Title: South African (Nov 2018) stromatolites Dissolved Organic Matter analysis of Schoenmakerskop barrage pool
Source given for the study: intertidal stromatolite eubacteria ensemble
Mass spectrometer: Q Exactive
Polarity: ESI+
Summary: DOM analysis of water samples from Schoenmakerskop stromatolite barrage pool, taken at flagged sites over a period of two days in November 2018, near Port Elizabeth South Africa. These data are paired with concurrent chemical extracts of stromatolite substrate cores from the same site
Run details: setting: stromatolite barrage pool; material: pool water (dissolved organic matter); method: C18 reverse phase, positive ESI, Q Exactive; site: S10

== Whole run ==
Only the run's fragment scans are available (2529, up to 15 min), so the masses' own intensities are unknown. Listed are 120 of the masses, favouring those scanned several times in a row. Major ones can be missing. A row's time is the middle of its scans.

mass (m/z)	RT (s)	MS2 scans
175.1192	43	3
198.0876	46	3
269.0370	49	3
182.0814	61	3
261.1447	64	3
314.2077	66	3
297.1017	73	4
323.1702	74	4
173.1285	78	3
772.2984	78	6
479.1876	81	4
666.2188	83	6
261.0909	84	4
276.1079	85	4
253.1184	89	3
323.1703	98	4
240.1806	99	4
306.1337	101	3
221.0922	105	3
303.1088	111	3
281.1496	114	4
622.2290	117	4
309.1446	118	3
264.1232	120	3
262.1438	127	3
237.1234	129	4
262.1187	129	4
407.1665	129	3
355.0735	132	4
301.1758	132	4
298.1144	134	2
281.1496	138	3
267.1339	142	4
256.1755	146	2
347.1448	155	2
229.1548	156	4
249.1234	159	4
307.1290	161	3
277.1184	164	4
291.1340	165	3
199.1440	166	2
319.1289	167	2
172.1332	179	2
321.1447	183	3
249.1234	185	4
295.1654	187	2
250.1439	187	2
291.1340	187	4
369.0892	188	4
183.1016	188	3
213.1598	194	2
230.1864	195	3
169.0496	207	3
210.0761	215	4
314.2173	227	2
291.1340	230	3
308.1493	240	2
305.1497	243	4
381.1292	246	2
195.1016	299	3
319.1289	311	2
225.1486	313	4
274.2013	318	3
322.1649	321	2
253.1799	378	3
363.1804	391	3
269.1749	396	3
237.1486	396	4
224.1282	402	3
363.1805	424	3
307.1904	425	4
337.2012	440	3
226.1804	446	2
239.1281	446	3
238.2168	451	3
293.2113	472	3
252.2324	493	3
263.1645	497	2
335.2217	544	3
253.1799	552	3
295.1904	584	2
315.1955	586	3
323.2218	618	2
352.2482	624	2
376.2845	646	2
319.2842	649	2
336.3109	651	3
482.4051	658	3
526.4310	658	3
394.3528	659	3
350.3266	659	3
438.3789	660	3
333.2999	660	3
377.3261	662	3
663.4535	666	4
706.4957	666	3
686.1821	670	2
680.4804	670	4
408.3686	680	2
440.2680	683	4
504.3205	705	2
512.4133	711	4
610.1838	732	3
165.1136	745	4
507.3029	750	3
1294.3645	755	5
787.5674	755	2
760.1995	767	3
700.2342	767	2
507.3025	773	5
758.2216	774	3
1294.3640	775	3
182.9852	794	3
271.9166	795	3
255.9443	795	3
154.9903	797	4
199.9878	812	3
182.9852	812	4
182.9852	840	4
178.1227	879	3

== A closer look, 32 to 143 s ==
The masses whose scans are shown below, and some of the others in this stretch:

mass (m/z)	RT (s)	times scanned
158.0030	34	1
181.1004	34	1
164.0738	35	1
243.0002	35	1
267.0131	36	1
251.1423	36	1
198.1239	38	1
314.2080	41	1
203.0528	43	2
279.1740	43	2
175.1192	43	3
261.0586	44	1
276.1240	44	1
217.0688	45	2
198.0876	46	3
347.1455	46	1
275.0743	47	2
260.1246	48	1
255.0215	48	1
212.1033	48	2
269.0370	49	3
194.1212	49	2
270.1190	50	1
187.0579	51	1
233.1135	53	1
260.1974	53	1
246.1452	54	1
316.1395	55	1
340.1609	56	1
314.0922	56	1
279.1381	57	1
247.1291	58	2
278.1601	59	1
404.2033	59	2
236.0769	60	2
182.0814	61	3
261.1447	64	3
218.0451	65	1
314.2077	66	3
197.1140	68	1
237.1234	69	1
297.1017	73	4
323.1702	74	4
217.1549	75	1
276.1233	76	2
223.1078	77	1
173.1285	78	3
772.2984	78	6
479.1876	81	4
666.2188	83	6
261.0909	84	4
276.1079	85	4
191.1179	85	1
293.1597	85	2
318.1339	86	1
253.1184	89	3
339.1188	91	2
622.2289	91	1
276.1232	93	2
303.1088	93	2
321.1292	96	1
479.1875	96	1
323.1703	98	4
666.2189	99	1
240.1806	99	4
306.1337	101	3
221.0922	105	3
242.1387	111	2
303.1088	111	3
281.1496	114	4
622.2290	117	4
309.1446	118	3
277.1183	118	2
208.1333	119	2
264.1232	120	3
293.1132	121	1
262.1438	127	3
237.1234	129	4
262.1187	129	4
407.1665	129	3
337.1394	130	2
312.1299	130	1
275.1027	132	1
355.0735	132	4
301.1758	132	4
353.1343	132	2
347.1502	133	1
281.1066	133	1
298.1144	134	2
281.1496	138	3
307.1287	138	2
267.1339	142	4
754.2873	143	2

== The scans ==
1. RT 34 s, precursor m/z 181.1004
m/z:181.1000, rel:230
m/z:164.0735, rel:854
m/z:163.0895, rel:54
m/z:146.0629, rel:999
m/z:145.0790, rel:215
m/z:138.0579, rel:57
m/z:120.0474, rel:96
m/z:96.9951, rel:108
Peaks explained: 164.0735 C6H14NO2S+, 163.0895 C6H15N2OS+, 146.0629 C6H12NOS+, 145.0790 C6H13N2S+, 138.0579 C4H12NO2S+, 120.0474 C4H10NOS+. Composition C6H17N2O2S+; not identified further. Estimated probability 0.92.

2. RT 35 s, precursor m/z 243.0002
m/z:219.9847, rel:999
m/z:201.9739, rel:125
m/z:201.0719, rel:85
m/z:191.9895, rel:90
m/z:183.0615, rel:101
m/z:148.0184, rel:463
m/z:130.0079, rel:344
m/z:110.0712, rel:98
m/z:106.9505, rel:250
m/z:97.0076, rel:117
No formula scored well. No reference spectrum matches.

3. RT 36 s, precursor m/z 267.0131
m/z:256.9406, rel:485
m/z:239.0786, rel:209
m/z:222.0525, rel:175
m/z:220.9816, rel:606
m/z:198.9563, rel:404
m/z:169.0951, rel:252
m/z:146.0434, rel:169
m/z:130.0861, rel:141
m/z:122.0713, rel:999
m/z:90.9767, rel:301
No formula scored well. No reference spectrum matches.

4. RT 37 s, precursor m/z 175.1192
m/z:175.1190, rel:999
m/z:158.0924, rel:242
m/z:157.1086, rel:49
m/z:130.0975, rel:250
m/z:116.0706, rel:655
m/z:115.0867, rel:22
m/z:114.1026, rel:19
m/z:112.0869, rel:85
Losses from the precursor: NH3 to 158.0924, CH3NO to 130.0975. Fragment formulas: 158.0924 C6H12N3O2+, 130.0975 C5H12N3O+, 116.0706 C5H10NO2+, 112.0869 C5H10N3+. Likely Arginine, NC(N)=NCCCC(N)C(=O)O (C6H14N4O2, [M+H]+). Estimated probability 0.89. Class: Carboxylic acids and derivatives.
Structure candidates for C6H14N4O2 [M+H]+, most likely first: Arginine, NC(N)=NCCCC(N)C(=O)O: 89% | other: 11%

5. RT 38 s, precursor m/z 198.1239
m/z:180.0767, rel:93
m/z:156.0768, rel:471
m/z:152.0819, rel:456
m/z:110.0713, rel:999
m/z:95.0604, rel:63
Likely formula C9H15N3O2 ([M+H]+, ion C9H16N3O2+). Estimated probability 0.97. Class: Carboxylic acids and derivatives.

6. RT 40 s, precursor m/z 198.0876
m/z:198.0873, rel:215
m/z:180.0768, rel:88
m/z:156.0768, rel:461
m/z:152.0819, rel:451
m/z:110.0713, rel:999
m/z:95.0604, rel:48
Losses: C2H2O (ketene) to 156.0768, CH2O2 (formic acid (or H2O + CO)) to 152.0819. Marker ions: 110.0713 histidine immonium. C8H11N3O3, seen as [M+H]+. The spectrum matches N-Acetylhistidine, CC(=O)NC(Cc1cnc[nH]1)C(=O)O (MSI level 2). Class: Organic acids and derivatives > Carboxylic acids and derivatives.

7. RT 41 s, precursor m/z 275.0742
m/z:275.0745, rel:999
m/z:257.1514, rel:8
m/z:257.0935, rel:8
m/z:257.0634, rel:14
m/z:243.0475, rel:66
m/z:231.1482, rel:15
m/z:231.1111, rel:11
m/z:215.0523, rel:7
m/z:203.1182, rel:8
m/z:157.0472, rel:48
Losses from the precursor: H2O to 257.0634, CH4O to 243.0475, C2H4O2 to 215.0523. Formula candidates: C9H16NaO8+ 0.16. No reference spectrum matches.

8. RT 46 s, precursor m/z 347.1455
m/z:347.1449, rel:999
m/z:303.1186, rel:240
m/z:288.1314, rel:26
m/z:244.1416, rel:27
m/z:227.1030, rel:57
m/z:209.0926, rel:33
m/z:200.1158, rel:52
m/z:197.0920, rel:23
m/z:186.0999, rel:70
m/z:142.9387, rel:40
Assigned product ions: 303.1186 C12H19N2O7+, 227.1030 C10H15N2O4+. Tentative: Porphyra-334 (C14H22N2O8, [M+H]+), COC1=C(NC(C(=O)O)C(C)O)CC(O)(CO)CC1=NCC(=O)O, or a close isomer. (Organic acids and derivatives / Carboxylic acids and derivatives)

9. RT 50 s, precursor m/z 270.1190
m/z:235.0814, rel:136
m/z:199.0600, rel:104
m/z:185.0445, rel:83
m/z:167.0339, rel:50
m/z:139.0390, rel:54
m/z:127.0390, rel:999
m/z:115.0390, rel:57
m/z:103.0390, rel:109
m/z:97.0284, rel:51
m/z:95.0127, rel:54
Losses from the precursor: H2O + NH3 to 235.0814. Assigned ions: 235.0814 C9H15O7+, 199.0600 C9H11O5+, 127.0390 C6H7O3+, 103.0390 C4H7O3+. Ion formula probably C9H20NO8+. Estimated probability 0.51.

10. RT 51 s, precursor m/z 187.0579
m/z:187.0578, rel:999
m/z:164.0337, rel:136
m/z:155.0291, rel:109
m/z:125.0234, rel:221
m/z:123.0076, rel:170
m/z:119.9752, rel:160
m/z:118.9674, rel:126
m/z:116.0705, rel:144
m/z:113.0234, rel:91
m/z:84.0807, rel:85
By mass alone: 113.0234 C5H5O3+. No formula scored well. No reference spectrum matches.

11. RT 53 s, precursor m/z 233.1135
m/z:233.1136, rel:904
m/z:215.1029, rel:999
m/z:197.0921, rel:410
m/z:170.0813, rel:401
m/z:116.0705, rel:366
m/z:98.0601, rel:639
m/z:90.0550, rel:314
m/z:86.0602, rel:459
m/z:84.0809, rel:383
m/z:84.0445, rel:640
Assigned product ions: 215.1029 C9H15N2O4+, 98.0601 C5H8NO+, 84.0445 C4H6NO+. Likely formula C9H16N2O5 ([M+H]+, ion C9H17N2O5+). Estimated probability 0.85.

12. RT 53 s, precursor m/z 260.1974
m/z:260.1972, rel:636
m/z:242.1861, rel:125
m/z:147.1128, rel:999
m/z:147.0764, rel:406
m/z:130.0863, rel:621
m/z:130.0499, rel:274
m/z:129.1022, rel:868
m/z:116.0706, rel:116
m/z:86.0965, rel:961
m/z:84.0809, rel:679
Assigned product ions: 147.1128 C6H15N2O2+, 129.1022 C6H13N2O+, 86.0965 C5H12N+, 84.0809 C5H10N+. Likely formula C12H25N3O3 ([M+H]+, ion C12H26N3O3+). Estimated probability 0.96. Class: Carboxylic acids and derivatives.
Structure candidates for C12H25N3O3 [M+H]+, most likely first: leucyllysine, CC(C)CC(N)C(=O)NC(CCCCN)C(=O)O: 13% | isoleucyl-lysine, CCC(C)C(N)C(=O)NC(CCCCN)C(=O)O: 4% | other: 83%

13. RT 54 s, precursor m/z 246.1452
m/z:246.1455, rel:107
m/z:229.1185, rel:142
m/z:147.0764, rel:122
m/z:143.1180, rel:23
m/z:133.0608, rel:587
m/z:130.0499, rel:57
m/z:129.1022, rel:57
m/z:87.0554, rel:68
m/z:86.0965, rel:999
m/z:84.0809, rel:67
Assigned product ions: 229.1185 C10H17N2O4+, 147.0764 C5H11N2O3+, 133.0608 C4H9N2O3+, 87.0554 C3H7N2O+, 86.0965 C5H12N+, 84.0809 C5H10N+. Likely formula C10H19N3O4 ([M+H]+, ion C10H20N3O4+). Estimated probability 0.99. Class: Carboxylic acids and derivatives.
Structure candidates for C10H19N3O4 [M+H]+, most likely first: leucylasparagine, CC(C)CC(N)C(=O)NC(CC(N)=O)C(=O)O: 9% | Ile-Asn, CCC(C)C(N)C(=O)NC(CC(N)=O)C(=O)O: 4% | other: 87%

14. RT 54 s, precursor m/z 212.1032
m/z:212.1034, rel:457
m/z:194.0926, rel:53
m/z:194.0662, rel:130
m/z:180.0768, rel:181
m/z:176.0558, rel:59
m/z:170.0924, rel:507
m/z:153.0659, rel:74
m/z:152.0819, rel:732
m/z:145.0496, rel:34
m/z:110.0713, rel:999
Losses from the precursor: CH4O to 180.0768, C2H2O to 170.0924, C2H4O2 to 152.0819. Assigned ions: 180.0768 C8H10N3O2+, 170.0924 C7H12N3O2+, 152.0819 C7H10N3O+, 110.0713 C5H8N3+. Likely methyl (2S)-2-acetamido-3-(1H-imidazol-5-yl)propanoate, COC(=O)C(Cc1cnc[nH]1)NC(C)=O (C9H13N3O3, [M+H]+). Estimated probability 0.72. Class: Carboxylic acids and derivatives.
Structure candidates for C9H13N3O3 [M+H]+, most likely first: methyl (2S)-2-acetamido-3-(1H-imidazol-5-yl)propanoate, COC(=O)C(Cc1cnc[nH]1)NC(C)=O: 72% | other: 28%

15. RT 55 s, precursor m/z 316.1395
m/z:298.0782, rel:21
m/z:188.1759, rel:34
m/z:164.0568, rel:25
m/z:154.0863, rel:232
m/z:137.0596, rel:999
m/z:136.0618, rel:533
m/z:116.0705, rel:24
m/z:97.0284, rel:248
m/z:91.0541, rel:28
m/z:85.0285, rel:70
Assigned product ions: 154.0863 C8H12NO2+, 137.0596 C8H9O2+, 97.0284 C5H5O2+, 85.0285 C4H5O2+. Likely formula C14H21NO7 ([M+H]+, ion C14H22NO7+). Estimated probability 0.97.

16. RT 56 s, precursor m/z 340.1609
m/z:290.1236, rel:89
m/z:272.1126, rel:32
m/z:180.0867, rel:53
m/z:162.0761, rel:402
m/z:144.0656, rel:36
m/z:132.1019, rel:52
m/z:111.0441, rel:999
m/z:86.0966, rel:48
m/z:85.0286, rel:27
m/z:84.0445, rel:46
By mass alone: 162.0761 C6H12NO4+, 132.1019 C6H14NO2+, 111.0441 C6H7O2+. Formula candidates: C13H26NO9+ 0.45; C14H30NO4S2+ 0.20. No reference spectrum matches.

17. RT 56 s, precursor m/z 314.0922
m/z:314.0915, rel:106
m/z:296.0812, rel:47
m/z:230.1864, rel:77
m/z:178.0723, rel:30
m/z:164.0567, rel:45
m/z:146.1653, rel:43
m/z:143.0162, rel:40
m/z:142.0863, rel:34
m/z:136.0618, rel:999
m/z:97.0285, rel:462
Diagnostic: 136.0618 protonated adenine. Level 3: C11H15N5O4S | [M+H]+ | 5'-Deoxy-5'-(methylsulfinyl)adenosine or isomer | CS(=O)CC1OC(n2cnc3c(N)ncnc32)C(O)C1O. (Nucleosides, nucleotides, and analogues > 5'-deoxyribonucleosides)

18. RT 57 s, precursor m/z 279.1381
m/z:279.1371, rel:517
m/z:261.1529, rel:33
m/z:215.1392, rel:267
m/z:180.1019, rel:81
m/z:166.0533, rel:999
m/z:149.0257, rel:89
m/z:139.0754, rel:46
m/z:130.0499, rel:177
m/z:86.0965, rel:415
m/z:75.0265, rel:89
Peaks explained: 166.0533 C5H12NO3S+, 86.0965 C5H12N+. Likely formula C11H22N2O4S ([M+H]+, ion C11H23N2O4S+). Estimated probability 0.95. Class: Carboxylic acids and derivatives.
Structure candidates for C11H22N2O4S [M+H]+, most likely first: Ile-Met(O), CCC(C)C(N)C(=O)NC(CC[S+](C)[O-])C(=O)O: 39% | CC(C)CC(N)C(=O)NC(CCS(C)=O)C(=O)O: 18% | other: 43%

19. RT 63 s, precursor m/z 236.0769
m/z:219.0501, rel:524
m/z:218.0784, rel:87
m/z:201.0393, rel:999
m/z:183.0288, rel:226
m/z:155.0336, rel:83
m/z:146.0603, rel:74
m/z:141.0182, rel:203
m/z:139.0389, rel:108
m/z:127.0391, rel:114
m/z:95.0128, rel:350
Assigned ions: 219.0501 C8H11O7+, 201.0393 C8H9O6+. Composition C8H14NO7+; not identified further. Estimated probability 0.97.

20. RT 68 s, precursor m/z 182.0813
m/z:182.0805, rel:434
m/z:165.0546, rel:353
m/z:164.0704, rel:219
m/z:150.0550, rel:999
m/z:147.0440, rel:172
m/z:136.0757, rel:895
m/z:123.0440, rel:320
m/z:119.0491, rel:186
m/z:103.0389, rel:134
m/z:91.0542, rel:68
Assigned ions: 165.0546 C9H9O3+, 150.0550 C8H8NO2+, 136.0757 C8H10NO+, 123.0440 C7H7O2+. Composition C9H12NO3+; not identified further. Estimated probability 1.00.

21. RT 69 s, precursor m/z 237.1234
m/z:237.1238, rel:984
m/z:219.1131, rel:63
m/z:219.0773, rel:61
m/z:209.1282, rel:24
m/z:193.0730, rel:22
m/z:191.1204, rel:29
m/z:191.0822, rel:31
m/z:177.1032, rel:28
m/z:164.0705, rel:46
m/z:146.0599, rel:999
Peaks explained: 219.1131 C12H15N2O2+, 164.0705 C9H10NO2+, 146.0599 C9H8NO+. Composition C12H17N2O3+; not identified further. Estimated probability 0.99.

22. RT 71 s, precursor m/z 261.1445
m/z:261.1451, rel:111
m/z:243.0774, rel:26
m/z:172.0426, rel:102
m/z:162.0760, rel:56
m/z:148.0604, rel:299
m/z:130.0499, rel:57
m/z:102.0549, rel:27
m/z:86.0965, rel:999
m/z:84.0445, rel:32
Diagnostic: 86.0965 leucine/isoleucine immonium. Formula C11H20N2O5, ion [M+H]+. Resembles Leu-Glu (CC(C)CC(N)C(=O)NC(CCC(=O)O)C(=O)O) but not peak for peak; possibly an isomer. The isomer Isoleucylglutamate (CCC(C)C(N)C(=O)NC(CCC(=O)O)C(=O)O) fits about as well. Belongs to Organic acids and derivatives / Carboxylic acids and derivatives.

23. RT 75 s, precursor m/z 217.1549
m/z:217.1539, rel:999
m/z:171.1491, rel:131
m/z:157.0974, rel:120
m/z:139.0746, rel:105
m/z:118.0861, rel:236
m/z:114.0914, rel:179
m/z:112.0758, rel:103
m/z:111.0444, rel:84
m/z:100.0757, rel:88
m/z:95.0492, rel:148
Fragment formulas: 118.0861 C5H12NO2+, 114.0914 C6H12NO+, 95.0492 C6H7O+. Likely formula C10H20N2O3 ([M+H]+, ion C10H21N2O3+). Estimated probability 0.96. Class: Carboxylic acids and derivatives.

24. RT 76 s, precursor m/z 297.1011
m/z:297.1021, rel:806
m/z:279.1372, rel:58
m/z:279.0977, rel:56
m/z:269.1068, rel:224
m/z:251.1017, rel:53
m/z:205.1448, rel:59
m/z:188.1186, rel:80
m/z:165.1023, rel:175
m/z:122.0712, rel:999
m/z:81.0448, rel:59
Fragments: 269.1068 C11H17N4O2S+, 122.0712 C6H8N3+. Composition C12H17N4O3S+; not identified further. Estimated probability 0.98. Class: Diazines.

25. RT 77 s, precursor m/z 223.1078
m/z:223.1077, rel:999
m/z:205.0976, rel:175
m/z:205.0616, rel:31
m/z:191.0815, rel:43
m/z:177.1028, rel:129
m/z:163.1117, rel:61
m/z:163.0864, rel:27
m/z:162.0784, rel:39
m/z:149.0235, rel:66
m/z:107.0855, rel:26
Peaks explained: 205.0976 C11H13N2O2+, 177.1028 C10H13N2O+, 149.0235 C8H5O3+. Composition C11H15N2O3+; not identified further. Estimated probability 0.97.

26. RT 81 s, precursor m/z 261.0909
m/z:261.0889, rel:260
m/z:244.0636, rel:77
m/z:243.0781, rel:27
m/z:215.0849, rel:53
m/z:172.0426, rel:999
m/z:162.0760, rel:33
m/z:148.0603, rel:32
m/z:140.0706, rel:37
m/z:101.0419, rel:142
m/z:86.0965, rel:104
Fragments: 244.0636 C10H14NO4S+, 215.0849 C9H15N2O2S+, 172.0426 C7H10NO2S+, 101.0419 C5H9S+, 86.0965 C5H12N+. Likely formula C10H16N2O4S ([M+H]+, ion C10H17N2O4S+). Estimated probability 0.93. Class: Carboxylic acids and derivatives.

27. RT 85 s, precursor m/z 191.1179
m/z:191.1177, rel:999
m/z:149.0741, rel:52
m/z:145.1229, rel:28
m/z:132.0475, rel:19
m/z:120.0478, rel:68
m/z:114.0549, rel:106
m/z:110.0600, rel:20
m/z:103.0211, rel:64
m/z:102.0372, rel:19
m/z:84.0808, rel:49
Composition C11H15N2O+; not identified further. Another ion of the same compound would help confirm this.

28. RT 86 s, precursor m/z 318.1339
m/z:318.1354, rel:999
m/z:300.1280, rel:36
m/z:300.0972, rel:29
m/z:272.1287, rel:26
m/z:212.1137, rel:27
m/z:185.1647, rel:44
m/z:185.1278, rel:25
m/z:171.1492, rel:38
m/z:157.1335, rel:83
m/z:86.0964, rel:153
Losses from the precursor: CH2O2 to 272.1287. By mass alone: 171.1492 C9H19N2O+, 157.1335 C8H17N2O+, 86.0964 C5H12N+. Possible markers: 86.0964 (leucine or isoleucine immonium). No formula scored well. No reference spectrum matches.

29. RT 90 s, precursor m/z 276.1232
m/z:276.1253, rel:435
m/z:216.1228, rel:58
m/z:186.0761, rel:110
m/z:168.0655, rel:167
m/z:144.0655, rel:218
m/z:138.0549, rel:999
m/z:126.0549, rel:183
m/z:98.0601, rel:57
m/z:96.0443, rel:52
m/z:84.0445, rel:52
Fragments: 144.0655 C6H10NO3+, 138.0549 C7H8NO2+. Composition C15H18NO4+; not identified further. Estimated probability 0.99.

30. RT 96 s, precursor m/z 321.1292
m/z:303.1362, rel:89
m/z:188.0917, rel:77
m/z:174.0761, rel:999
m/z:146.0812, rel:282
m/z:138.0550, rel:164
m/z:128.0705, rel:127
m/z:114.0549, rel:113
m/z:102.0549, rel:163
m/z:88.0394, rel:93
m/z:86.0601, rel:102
Peaks explained: 174.0761 C7H12NO4+, 146.0812 C6H12NO3+. Likely formula C12H20N2O8 ([M+H]+, ion C12H21N2O8+). Estimated probability 0.96. Class: Carboxylic acids and derivatives.
Structure candidates for C12H20N2O8 [M+H]+, most likely first: COC(=O)CN(CCN(CC(=O)O)CC(=O)OC)CC(=O)O: 15% | CC(C(=O)O)N(CCN(CC(=O)O)C(C)C(=O)O)CC(=O)O: 7% | O=C(O)CCN(CCN(CCC(=O)O)CC(=O)O)CC(=O)O: 4% | other: 74%

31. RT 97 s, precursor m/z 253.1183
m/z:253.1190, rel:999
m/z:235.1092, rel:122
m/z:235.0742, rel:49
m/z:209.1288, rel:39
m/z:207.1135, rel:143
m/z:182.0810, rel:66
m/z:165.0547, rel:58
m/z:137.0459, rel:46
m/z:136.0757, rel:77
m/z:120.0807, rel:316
Losses from the precursor: CO2 to 209.1288, CH2O2 to 207.1135. Fragments: 207.1135 C11H15N2O2+, 120.0807 C8H10N+. Likely formula C12H16N2O4 ([M+H]+, ion C12H17N2O4+). Estimated probability 0.78.

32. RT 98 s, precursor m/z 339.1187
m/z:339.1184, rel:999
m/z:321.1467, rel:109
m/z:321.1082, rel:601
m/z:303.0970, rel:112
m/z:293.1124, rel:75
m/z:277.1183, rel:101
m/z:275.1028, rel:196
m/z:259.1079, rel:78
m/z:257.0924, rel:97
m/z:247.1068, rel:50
Fragments: 321.1082 C15H17N2O6+, 303.0970 C15H15N2O5+, 277.1183 C14H17N2O4+, 275.1028 C14H15N2O4+, 259.1079 C14H15N2O3+, 257.0924 C14H13N2O3+. Composition C15H19N2O7+; not identified further. Estimated probability 1.00.

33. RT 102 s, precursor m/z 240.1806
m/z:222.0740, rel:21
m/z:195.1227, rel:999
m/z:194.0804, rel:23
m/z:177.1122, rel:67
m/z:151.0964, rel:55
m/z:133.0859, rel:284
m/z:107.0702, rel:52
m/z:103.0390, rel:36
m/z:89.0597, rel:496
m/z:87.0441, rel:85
Likely formula C10H22O5 ([M+NH4]+, ion C10H26NO5+). Estimated probability 0.94. Class: Organooxygen compounds.
Structure candidates for C10H22O5 [M+NH4]+, most likely first: 3,6,9,12-Tetraoxatetradecan-1-ol, CCOCCOCCOCCOCCO: 43% | other: 57%

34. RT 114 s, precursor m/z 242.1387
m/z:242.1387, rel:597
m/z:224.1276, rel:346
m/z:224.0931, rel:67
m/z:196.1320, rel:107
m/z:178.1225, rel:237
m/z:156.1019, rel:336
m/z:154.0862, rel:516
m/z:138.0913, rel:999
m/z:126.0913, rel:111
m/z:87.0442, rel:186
Fragments: 224.1276 C12H18NO3+, 154.0862 C8H12NO2+, 138.0913 C8H12NO+. Likely formula C12H19NO4 ([M+H]+, ion C12H20NO4+). Estimated probability 0.90.

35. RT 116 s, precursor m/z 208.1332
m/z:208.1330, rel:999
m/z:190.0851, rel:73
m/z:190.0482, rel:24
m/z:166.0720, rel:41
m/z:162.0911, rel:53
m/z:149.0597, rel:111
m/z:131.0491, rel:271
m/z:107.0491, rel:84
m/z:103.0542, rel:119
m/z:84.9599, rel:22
Composition C12H18NO2+; not identified further. Estimated probability 1.00.

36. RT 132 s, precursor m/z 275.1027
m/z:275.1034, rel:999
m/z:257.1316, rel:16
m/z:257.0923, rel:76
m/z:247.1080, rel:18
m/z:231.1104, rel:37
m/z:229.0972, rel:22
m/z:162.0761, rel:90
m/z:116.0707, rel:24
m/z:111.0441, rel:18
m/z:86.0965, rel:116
Losses from the precursor: H2O to 257.0923, CO to 247.1080, CH2O2 to 229.0972. Assigned product ions: 257.0923 C14H13N2O3+, 229.0972 C13H13N2O2+, 116.0707 C5H10NO2+. Composition C14H15N2O4+; not identified further.

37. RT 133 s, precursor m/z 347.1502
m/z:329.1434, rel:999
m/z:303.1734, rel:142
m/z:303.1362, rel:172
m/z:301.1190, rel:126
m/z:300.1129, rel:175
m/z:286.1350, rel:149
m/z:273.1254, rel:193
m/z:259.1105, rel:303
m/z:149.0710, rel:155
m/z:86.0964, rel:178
By mass alone: 86.0964 C5H12N+. Possible markers: 86.0964 (leucine or isoleucine immonium). No formula scored well. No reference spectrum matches.

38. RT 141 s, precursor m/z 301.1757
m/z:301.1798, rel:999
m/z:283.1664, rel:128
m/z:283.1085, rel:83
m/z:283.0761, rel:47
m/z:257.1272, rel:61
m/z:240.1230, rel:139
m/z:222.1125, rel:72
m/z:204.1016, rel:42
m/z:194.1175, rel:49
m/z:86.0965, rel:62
By mass alone: 86.0965 C5H12N+. Possible markers: 86.0965 (leucine or isoleucine immonium). No formula scored well. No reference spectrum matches.

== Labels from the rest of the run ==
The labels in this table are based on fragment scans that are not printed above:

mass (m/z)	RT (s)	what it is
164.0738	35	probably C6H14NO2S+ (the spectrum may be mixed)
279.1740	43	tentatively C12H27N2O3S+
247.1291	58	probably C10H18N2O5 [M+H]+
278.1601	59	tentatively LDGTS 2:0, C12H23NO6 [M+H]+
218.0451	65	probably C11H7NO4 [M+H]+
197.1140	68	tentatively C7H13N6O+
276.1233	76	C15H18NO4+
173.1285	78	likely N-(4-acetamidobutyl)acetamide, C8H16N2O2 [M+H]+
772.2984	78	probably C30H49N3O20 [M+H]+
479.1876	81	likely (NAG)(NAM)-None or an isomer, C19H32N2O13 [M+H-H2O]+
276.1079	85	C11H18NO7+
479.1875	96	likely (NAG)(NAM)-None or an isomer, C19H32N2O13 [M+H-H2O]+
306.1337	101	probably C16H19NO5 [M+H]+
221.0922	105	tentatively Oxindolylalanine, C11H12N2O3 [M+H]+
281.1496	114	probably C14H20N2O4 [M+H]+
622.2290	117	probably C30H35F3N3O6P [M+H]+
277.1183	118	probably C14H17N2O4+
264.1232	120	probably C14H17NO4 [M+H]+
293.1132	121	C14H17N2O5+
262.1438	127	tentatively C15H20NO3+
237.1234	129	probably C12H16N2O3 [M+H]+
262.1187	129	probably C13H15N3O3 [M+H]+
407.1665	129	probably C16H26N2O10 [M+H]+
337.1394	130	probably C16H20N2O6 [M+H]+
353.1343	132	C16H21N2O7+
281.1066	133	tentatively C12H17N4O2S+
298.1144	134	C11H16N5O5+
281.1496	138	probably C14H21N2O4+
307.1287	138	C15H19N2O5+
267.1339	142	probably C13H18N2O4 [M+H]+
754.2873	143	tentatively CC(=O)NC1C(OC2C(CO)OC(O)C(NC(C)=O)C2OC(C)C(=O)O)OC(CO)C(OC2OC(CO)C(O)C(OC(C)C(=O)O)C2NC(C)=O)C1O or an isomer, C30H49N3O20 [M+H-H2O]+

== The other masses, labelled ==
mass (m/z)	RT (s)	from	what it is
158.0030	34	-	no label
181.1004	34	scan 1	C6H17N2O2S+
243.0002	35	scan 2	no label
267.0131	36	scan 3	no label
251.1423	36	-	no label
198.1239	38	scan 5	probably C9H15N3O2 [M+H]+
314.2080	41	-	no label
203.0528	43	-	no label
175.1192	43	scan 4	likely Arginine, C6H14N4O2 [M+H]+
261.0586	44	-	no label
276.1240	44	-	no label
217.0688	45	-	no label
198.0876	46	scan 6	putatively N-Acetylhistidine, C8H11N3O3 [M+H]+
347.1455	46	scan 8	tentatively Porphyra-334 or an isomer, C14H22N2O8 [M+H]+
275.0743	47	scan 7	no label
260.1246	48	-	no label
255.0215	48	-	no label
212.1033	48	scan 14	likely methyl (2S)-2-acetamido-3-(1H-imidazol-5-yl)propanoate, C9H13N3O3 [M+H]+
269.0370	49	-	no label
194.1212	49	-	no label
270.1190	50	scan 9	tentatively C9H20NO8+
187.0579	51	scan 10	no label
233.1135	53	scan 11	probably C9H16N2O5 [M+H]+
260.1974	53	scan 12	probably C12H25N3O3 [M+H]+
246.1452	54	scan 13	probably C10H19N3O4 [M+H]+
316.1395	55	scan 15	probably C14H21NO7 [M+H]+
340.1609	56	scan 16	no label
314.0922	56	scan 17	tentatively 5'-Deoxy-5'-(methylsulfinyl)adenosine or an isomer, C11H15N5O4S [M+H]+
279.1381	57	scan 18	probably C11H22N2O4S [M+H]+
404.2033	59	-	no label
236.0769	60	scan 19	C8H14NO7+
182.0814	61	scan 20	C9H12NO3+
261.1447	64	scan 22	tentatively Leu-Glu or an isomer, C11H20N2O5 [M+H]+
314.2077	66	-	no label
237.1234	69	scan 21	C12H17N2O3+
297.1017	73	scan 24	C12H17N4O3S+
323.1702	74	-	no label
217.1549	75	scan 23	probably C10H20N2O3 [M+H]+
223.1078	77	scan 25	C11H15N2O3+
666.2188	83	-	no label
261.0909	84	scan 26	probably C10H16N2O4S [M+H]+
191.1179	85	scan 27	probably C11H15N2O+
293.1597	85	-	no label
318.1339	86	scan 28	no label
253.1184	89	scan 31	probably C12H16N2O4 [M+H]+
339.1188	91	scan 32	C15H19N2O7+
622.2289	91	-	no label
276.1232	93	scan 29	C15H18NO4+
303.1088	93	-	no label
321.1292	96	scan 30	probably C12H20N2O8 [M+H]+
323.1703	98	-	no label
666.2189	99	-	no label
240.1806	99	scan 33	probably C10H22O5 [M+NH4]+
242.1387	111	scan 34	probably C12H19NO4 [M+H]+
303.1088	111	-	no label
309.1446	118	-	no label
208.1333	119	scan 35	C12H18NO2+
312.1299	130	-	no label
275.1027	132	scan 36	probably C14H15N2O4+
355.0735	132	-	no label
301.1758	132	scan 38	no label
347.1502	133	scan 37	no label